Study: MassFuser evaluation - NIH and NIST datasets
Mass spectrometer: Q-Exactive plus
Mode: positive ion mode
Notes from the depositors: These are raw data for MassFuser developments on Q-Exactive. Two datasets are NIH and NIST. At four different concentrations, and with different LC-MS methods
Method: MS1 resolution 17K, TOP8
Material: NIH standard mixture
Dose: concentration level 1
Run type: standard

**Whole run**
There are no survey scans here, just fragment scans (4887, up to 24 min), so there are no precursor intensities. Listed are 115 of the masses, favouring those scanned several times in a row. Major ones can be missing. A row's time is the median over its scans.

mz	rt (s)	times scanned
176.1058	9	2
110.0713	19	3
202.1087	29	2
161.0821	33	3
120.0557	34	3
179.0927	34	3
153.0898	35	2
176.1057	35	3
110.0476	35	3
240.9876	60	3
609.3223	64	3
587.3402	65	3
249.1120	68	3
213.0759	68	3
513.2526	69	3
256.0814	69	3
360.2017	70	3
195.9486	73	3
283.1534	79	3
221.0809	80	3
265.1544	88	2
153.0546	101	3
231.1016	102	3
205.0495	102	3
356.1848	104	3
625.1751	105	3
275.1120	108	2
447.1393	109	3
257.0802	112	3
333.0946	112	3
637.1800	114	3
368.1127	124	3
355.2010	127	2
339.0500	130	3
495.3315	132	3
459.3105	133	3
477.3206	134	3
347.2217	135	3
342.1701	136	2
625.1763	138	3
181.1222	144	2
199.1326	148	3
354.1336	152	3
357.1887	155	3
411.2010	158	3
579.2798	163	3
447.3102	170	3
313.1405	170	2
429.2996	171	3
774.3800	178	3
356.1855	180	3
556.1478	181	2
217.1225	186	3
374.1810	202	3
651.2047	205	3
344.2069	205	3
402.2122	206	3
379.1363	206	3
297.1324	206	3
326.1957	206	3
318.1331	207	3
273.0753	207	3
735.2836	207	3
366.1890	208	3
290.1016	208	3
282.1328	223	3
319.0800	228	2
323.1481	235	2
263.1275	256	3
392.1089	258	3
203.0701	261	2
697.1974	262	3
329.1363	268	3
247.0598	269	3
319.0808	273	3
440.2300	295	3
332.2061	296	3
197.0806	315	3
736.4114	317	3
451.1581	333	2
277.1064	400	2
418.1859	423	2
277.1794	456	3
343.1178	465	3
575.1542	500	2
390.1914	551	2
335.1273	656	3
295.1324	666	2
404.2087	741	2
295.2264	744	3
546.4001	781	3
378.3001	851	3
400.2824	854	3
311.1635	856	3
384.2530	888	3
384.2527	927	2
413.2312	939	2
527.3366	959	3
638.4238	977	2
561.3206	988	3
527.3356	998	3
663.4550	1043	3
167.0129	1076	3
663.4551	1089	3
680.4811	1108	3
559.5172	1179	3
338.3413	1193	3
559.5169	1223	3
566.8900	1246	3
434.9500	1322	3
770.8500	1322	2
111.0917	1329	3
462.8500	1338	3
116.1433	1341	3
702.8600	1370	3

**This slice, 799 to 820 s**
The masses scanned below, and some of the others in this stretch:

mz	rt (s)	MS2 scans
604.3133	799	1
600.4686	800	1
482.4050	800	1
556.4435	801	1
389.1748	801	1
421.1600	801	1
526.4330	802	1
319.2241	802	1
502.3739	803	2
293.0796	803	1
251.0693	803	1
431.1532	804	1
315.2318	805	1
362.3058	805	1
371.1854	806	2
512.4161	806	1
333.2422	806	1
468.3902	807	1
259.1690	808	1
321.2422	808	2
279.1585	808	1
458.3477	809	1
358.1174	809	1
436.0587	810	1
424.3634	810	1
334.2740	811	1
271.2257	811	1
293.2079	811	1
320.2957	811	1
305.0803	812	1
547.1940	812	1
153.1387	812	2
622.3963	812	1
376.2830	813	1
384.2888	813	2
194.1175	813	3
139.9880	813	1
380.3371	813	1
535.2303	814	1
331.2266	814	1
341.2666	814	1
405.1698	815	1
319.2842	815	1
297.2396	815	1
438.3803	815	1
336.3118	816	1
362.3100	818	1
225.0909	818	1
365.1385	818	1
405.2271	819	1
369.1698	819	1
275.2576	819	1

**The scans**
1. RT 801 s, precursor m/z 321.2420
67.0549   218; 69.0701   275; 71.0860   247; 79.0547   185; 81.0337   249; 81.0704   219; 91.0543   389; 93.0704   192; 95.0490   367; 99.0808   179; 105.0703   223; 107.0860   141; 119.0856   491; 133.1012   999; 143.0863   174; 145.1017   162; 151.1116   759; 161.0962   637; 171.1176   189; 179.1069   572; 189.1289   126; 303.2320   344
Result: Ion formula C20H33O3+; adduct and structure open. May be an in-source fragment. Confidence 0.99.
Fragment ions: 303.2320 = C20H31O2+ (loss of H2O); 179.1069 = C11H15O2+; 171.1176 = C13H15+; 161.0962 = C11H13O+; 151.1116 = C10H15O+; 145.1017 = C11H13+; 143.0863 = C11H11+; 133.1012 = C10H13+; 119.0856 = C9H11+; 107.0860 = C8H11+; 105.0703 = C8H9+; 99.0808 = C6H11O+; 95.0490 = C6H7O+; 93.0704 = C7H9+; 91.0543 = C7H7+; 81.0704 = C6H9+; 81.0337 = C5H5O+; 79.0547 = C6H7+; 71.0860 = C5H11+; 69.0701 = C5H9+; 67.0549 = C5H7+

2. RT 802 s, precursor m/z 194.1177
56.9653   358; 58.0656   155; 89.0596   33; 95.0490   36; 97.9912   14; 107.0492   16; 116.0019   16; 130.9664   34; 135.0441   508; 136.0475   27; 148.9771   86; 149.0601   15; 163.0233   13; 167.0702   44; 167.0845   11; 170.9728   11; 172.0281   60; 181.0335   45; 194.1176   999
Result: C11H16NO2+; most likely C11H15NO2 as [M+H]+. No structure assigned. Confidence 0.84.
Fragment ions: 194.1176 = C11H16NO2+ (precursor); 135.0441 = C8H7O2+ (loss of C3H9N); 95.0490 = C6H7O+ (loss of C5H9NO); 58.0656 = C3H8N+

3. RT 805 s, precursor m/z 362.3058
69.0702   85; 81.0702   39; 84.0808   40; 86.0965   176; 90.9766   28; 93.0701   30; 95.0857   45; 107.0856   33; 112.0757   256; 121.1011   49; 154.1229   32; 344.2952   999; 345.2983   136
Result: Ion formula C23H40NO2+; adduct and structure open. Confidence 1.00.
Fragment ions: 344.2952 = C23H38NO+ (loss of H2O); 121.1011 = C9H13+; 112.0757 = C6H10NO+; 95.0857 = C7H11+; 86.0965 = C5H12N+; 84.0808 = C5H10N+; 69.0702 = C5H9+

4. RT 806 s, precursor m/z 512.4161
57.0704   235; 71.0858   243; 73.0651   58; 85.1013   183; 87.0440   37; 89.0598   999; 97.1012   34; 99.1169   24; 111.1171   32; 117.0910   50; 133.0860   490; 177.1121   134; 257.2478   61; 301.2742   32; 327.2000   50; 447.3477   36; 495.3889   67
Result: Tentatively Dodecylheptaglycol, CCCCCCCCCCCCOCCOCCOCCOCCOCCOCCOCCO or a related isomer (C26H54O8, [M+NH4]+). Confidence 0.54. Class: Organooxygen compounds.
Fragment ions: 495.3889 = C26H55O8+ (loss of NH3); 327.2000 = C14H31O8+; 257.2478 = C16H33O2+; 177.1121 = C8H17O4+; 133.0860 = C6H13O3+; 117.0910 = C6H13O2+; 89.0598 = C4H9O2+; 85.1013 = C6H13+; 73.0651 = C4H9O+; 71.0858 = C5H11+; 57.0704 = C4H9+

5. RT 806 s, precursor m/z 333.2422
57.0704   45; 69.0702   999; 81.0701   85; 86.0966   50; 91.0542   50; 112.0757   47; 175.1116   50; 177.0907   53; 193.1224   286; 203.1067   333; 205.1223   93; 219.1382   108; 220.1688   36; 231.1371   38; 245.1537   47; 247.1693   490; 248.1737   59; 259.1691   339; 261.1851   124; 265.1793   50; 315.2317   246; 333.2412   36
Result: Ion formula C21H33O3+; adduct and structure open. Confidence 0.99.
Fragment ions: 333.2412 = C21H33O3+ (precursor); 315.2317 = C21H31O2+ (loss of H2O); 265.1793 = C16H25O3+ (loss of C5H8); 261.1851 = C17H25O2+ (loss of C4H8O); 259.1691 = C17H23O2+ (loss of C4H10O); 247.1693 = C16H23O2+ (loss of C5H10O); 245.1537 = C16H21O2+ (loss of C5H12O); 219.1382 = C14H19O2+; 205.1223 = C13H17O2+; 203.1067 = C13H15O2+; 193.1224 = C12H17O2+; 177.0907 = C11H13O2+; 175.1116 = C12H15O+; 91.0542 = C7H7+; 81.0701 = C6H9+; 69.0702 = C5H9+; 57.0704 = C4H9+

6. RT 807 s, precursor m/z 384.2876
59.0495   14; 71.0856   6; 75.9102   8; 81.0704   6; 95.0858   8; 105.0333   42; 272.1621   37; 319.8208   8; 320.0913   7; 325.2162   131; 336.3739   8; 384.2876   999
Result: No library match. Formula candidates: C25H38NO2+ 0.13. Small ions: 95.0858 C7H11+, 59.0495 C3H7O+.

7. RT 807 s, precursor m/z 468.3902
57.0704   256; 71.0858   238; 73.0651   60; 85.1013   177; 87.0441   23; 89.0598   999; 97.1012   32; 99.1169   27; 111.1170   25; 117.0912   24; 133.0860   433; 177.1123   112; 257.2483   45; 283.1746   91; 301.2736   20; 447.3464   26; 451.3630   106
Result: Tentatively Hexaethylene glycol monododecyl ether, CCCCCCCCCCCCOCCOCCOCCOCCOCCOCCO or a related isomer (C24H50O7, [M+NH4]+). Confidence 0.57. Class: Organooxygen compounds.
Fragment ions: 451.3630 = C24H51O7+ (loss of NH3); 283.1746 = C12H27O7+; 257.2483 = C16H33O2+; 85.1013 = C6H13+; 73.0651 = C4H9O+; 71.0858 = C5H11+; 57.0704 = C4H9+

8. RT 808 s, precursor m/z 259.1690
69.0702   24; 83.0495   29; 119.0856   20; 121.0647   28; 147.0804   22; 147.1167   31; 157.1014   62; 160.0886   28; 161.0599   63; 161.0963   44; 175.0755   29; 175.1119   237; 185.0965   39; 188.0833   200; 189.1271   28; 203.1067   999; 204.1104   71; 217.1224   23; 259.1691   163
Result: Ion formula C17H23O2+; adduct and structure open. Confidence 0.99.
Fragment ions: 259.1691 = C17H23O2+ (precursor); 203.1067 = C13H15O2+ (loss of C4H8); 188.0833 = C12H12O2+•; 175.1119 = C12H15O+ (loss of C5H8O); 161.0963 = C11H13O+ (loss of C6H10O); 161.0599 = C10H9O2+ (loss of C7H14); 157.1014 = C12H13+

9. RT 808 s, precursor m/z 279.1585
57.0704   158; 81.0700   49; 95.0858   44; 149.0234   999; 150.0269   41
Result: C16H23O4+; most likely C16H22O4 as [M+H]+. No structure assigned. Confidence 0.99. Class: Benzene and substituted derivatives.
Fragment ions: 149.0234 = C8H5O3+; 95.0858 = C7H11+; 81.0700 = C6H9+; 57.0704 = C4H9+

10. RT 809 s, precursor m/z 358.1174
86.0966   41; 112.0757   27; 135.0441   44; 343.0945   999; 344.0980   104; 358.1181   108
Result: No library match. Formula: undetermined.

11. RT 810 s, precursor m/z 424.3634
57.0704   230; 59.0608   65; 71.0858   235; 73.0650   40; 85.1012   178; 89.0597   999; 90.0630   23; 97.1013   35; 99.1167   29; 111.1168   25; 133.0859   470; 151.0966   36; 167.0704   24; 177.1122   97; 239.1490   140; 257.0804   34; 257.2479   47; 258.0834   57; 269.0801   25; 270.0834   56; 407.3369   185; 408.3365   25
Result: Tentatively Laureth-5, CCCCCCCCCCCCOCCOCCOCCOCCOCCO or a related isomer (C22H46O6, [M+NH4]+). Confidence 0.69. Class: Organooxygen compounds.
Fragment ions: 407.3369 = C22H47O6+ (loss of NH3); 239.1490 = C10H23O6+; 85.1012 = C6H13+; 71.0858 = C5H11+; 57.0704 = C4H9+

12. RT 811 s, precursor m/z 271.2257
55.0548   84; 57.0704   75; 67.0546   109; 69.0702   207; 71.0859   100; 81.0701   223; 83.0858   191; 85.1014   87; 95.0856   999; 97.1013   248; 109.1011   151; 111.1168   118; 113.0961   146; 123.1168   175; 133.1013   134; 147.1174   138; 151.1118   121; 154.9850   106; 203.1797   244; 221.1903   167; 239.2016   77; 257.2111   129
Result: C16H31O3+; most likely C16H30O3 as [M+H]+. No structure assigned. Confidence 0.76.
Fragment ions: 257.2111 = C15H29O3+ (loss of CH2); 239.2016 = C15H27O2+ (loss of CH4O); 221.1903 = C15H25O+; 203.1797 = C15H23+; 147.1174 = C11H15+; 133.1013 = C10H13+; 123.1168 = C9H15+; 113.0961 = C7H13O+; 111.1168 = C8H15+; 109.1011 = C8H13+; 97.1013 = C7H13+; 95.0856 = C7H11+; 85.1014 = C6H13+; 83.0858 = C6H11+; 81.0701 = C6H9+; 71.0859 = C5H11+; 69.0702 = C5H9+; 67.0546 = C5H7+; 57.0704 = C4H9+; 55.0548 = C4H7+

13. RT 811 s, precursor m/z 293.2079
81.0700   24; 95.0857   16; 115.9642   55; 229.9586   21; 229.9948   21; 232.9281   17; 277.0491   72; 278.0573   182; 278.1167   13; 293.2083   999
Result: Elutes with scan 12, and the two masses fit one molecule, C16H30O3, as [M+H]+ there and [M+Na]+ here. That would make the ion C16H30NaO3+.

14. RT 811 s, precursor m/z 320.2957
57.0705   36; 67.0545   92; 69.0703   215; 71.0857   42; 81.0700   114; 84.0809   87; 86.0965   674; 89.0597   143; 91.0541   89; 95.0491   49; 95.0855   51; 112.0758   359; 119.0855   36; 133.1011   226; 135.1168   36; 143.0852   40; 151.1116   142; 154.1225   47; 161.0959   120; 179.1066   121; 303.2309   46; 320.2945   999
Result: Tentatively the lipid FA 16:2 amide of piperidine (C21H37NO, [M+H]+). Confidence 0.77.
Fragment ions: 320.2945 = C21H38NO+ (precursor); 161.0959 = C11H13O+; 154.1225 = C9H16NO+; 151.1116 = C10H15O+; 143.0852 = C11H11+; 135.1168 = C10H15+; 133.1011 = C10H13+; 119.0855 = C9H11+; 112.0758 = C6H10NO+; 95.0855 = C7H11+; 95.0491 = C6H7O+; 91.0541 = C7H7+; 86.0965 = C5H12N+; 84.0809 = C5H10N+; 81.0700 = C6H9+; 71.0857 = C5H11+; 69.0703 = C5H9+; 67.0545 = C5H7+; 57.0705 = C4H9+

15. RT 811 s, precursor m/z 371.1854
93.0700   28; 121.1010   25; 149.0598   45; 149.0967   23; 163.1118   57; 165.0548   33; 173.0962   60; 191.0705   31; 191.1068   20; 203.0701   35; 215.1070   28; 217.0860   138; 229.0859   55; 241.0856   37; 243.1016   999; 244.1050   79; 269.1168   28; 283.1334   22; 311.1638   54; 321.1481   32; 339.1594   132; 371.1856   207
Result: C22H27O5+; most likely C22H26O5 as [M+H]+. No structure assigned. Confidence 0.82.
Fragment ions: 371.1856 = C22H27O5+ (precursor); 339.1594 = C21H23O4+ (loss of CH4O); 311.1638 = C20H23O3+ (loss of C2H4O2); 243.1016 = C15H15O3+; 229.0859 = C14H13O3+; 217.0860 = C13H13O3+; 173.0962 = C12H13O+; 163.1118 = C11H15O+; 149.0598 = C9H9O2+

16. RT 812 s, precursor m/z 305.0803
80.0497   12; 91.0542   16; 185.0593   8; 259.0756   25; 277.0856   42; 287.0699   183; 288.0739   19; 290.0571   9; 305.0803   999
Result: C19H13O4+; most likely C19H12O4 as [M+H]+. No structure assigned. Confidence 0.83.
Fragment ions: 305.0803 = C19H13O4+ (precursor); 287.0699 = C19H11O3+ (loss of H2O); 277.0856 = C18H13O3+ (loss of CO); 259.0756 = C18H11O2+ (loss of CH2O2); 185.0593 = C12H9O2+; 91.0542 = C7H7+

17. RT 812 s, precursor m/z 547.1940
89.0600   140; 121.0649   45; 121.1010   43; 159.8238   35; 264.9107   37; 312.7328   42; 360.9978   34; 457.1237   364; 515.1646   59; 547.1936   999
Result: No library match. Formula: undetermined. Small ions: 121.1010 C9H13+, 121.0649 C8H9O+, 89.0600 C4H9O2+. Possible markers: 89.0600 (polyethylene glycol unit).

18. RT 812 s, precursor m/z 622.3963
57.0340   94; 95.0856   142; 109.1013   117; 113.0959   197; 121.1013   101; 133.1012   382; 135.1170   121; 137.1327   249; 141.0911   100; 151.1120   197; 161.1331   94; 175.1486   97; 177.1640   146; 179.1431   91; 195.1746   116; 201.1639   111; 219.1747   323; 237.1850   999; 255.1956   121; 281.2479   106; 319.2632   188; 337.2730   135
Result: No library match. Formula candidates: C34H56NO9+ 0.32. Small ions: 161.1331 C12H17+, 151.1120 C10H15O+, 141.0911 C8H13O2+, 137.1327 C10H17+, 135.1170 C10H15+, 133.1012 C10H13+, 121.1013 C9H13+, 109.1013 C8H13+, 95.0856 C7H11+, 57.0340 C3H5O+.

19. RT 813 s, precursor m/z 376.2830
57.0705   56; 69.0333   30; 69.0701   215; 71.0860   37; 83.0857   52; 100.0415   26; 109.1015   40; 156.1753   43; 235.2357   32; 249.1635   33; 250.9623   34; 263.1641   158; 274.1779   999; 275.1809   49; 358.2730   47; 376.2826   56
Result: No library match. Formula: undetermined. Small ions: 83.0857 C6H11+, 69.0701 C5H9+, 57.0705 C4H9+.

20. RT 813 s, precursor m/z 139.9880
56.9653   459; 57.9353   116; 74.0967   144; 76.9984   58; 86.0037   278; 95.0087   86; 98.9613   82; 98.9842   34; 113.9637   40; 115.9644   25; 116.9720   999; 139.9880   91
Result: Likely inorganic or metal-containing ion. Confidence 0.80.

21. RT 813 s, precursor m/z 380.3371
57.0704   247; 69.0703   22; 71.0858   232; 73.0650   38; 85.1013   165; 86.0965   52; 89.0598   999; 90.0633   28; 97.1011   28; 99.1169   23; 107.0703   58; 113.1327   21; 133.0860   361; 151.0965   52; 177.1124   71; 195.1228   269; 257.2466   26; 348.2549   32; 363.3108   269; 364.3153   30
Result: [M+NH4]+ of C20H42O5; probably 3,6,9,12-Tetraoxatetracosan-1-ol, CCCCCCCCCCCCOCCOCCOCCOCCO or a near isomer. Confidence 0.80. Class: Organooxygen compounds.
Fragment ions: 363.3108 = C20H43O5+ (loss of NH3); 195.1228 = C8H19O5+; 151.0965 = C6H15O4+; 107.0703 = C4H11O3+; 85.1013 = C6H13+; 71.0858 = C5H11+; 57.0704 = C4H9+

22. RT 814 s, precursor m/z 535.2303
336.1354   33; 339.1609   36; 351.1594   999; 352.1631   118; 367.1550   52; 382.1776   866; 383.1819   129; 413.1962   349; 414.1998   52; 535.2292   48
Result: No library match. Formula candidates: C29H36NaO8+ 0.40.

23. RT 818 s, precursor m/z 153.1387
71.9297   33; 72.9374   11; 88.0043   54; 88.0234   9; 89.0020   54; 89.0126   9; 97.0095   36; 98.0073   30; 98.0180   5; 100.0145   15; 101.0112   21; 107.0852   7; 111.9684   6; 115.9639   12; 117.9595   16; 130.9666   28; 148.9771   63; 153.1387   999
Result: Ion formula probably C9H17N2+. Another ion of the same compound would help confirm this.

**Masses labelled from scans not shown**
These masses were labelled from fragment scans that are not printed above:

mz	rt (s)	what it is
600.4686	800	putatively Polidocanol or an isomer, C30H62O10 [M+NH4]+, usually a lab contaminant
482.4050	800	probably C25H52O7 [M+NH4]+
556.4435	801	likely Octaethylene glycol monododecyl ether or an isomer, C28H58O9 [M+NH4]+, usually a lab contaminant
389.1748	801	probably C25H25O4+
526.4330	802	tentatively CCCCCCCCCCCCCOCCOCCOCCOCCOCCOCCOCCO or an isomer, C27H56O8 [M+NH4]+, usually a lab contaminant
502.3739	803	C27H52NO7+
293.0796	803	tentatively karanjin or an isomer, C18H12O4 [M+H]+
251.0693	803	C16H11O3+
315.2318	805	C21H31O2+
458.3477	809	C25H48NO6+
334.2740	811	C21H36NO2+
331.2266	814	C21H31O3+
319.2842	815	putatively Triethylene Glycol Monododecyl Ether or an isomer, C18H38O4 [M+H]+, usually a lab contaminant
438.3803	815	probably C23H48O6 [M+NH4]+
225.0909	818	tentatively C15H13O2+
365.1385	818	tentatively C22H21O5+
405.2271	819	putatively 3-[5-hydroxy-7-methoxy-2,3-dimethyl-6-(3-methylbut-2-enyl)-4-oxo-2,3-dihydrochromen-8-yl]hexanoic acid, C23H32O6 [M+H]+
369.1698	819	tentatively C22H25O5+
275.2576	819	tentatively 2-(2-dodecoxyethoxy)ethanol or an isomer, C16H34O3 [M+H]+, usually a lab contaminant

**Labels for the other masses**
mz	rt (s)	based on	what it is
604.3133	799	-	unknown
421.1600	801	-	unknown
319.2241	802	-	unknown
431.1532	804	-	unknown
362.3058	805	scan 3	C23H40NO2+
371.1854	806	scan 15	probably C22H26O5 [M+H]+
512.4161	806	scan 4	tentatively Dodecylheptaglycol or an isomer, C26H54O8 [M+NH4]+, usually a lab contaminant
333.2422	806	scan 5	C21H33O3+
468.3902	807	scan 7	tentatively Hexaethylene glycol monododecyl ether or an isomer, C24H50O7 [M+NH4]+, usually a lab contaminant
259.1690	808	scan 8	C17H23O2+
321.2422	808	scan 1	C20H33O3+
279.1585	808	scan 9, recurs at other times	probably C16H22O4 [M+H]+ (perhaps background, or a peak's tail)
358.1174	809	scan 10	unknown
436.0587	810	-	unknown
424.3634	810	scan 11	tentatively Laureth-5 or an isomer, C22H46O6 [M+NH4]+, usually a lab contaminant
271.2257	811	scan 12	probably C16H30O3 [M+H]+
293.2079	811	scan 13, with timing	probably [M+Na]+ of the molecule that gives 271.2257 (C16H30O3)
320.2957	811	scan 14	tentatively FA 16:2 amide of piperidine, C21H37NO [M+H]+
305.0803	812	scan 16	probably C19H12O4 [M+H]+
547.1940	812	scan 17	unknown
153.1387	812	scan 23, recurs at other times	tentatively C9H17N2+ (perhaps background, or a peak's tail)
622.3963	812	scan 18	unknown
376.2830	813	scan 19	unknown
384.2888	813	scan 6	unknown
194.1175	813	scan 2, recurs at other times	probably C11H15NO2 [M+H]+ (perhaps background, or a peak's tail)
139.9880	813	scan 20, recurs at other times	probably an inorganic or metal-containing ion (perhaps background, or a peak's tail)
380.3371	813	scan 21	likely 3,6,9,12-Tetraoxatetracosan-1-ol or an isomer, C20H42O5 [M+NH4]+, usually a lab contaminant
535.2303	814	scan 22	unknown
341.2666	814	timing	probably [M+Na]+ of the molecule that gives 319.2842 (putatively Triethylene Glycol Monododecyl Ether or an isomer), usually a lab contaminant
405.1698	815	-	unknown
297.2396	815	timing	probably [M+Na]+ of the molecule that gives 275.2576 (tentatively 2-(2-dodecoxyethoxy)ethanol or an isomer), usually a lab contaminant
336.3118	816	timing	probably [M+NH4]+ of the molecule that gives 319.2842 (putatively Triethylene Glycol Monododecyl Ether or an isomer), usually a lab contaminant
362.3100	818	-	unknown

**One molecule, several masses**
- At 811 s, 2 masses probably come from one molecule, C16H30O3: 271.2257 [M+H]+ and 293.2079 [M+Na]+.
- At 815 s, 3 masses probably come from one molecule, putatively Triethylene Glycol Monododecyl Ether or an isomer (C18H38O4), usually a lab contaminant: 319.2842 [M+H]+, 341.2666 [M+Na]+ and 336.3118 [M+NH4]+.
- At 819 s, 2 masses probably come from one molecule, tentatively 2-(2-dodecoxyethoxy)ethanol or an isomer (C16H34O3), usually a lab contaminant: 275.2576 [M+H]+ and 297.2396 [M+Na]+.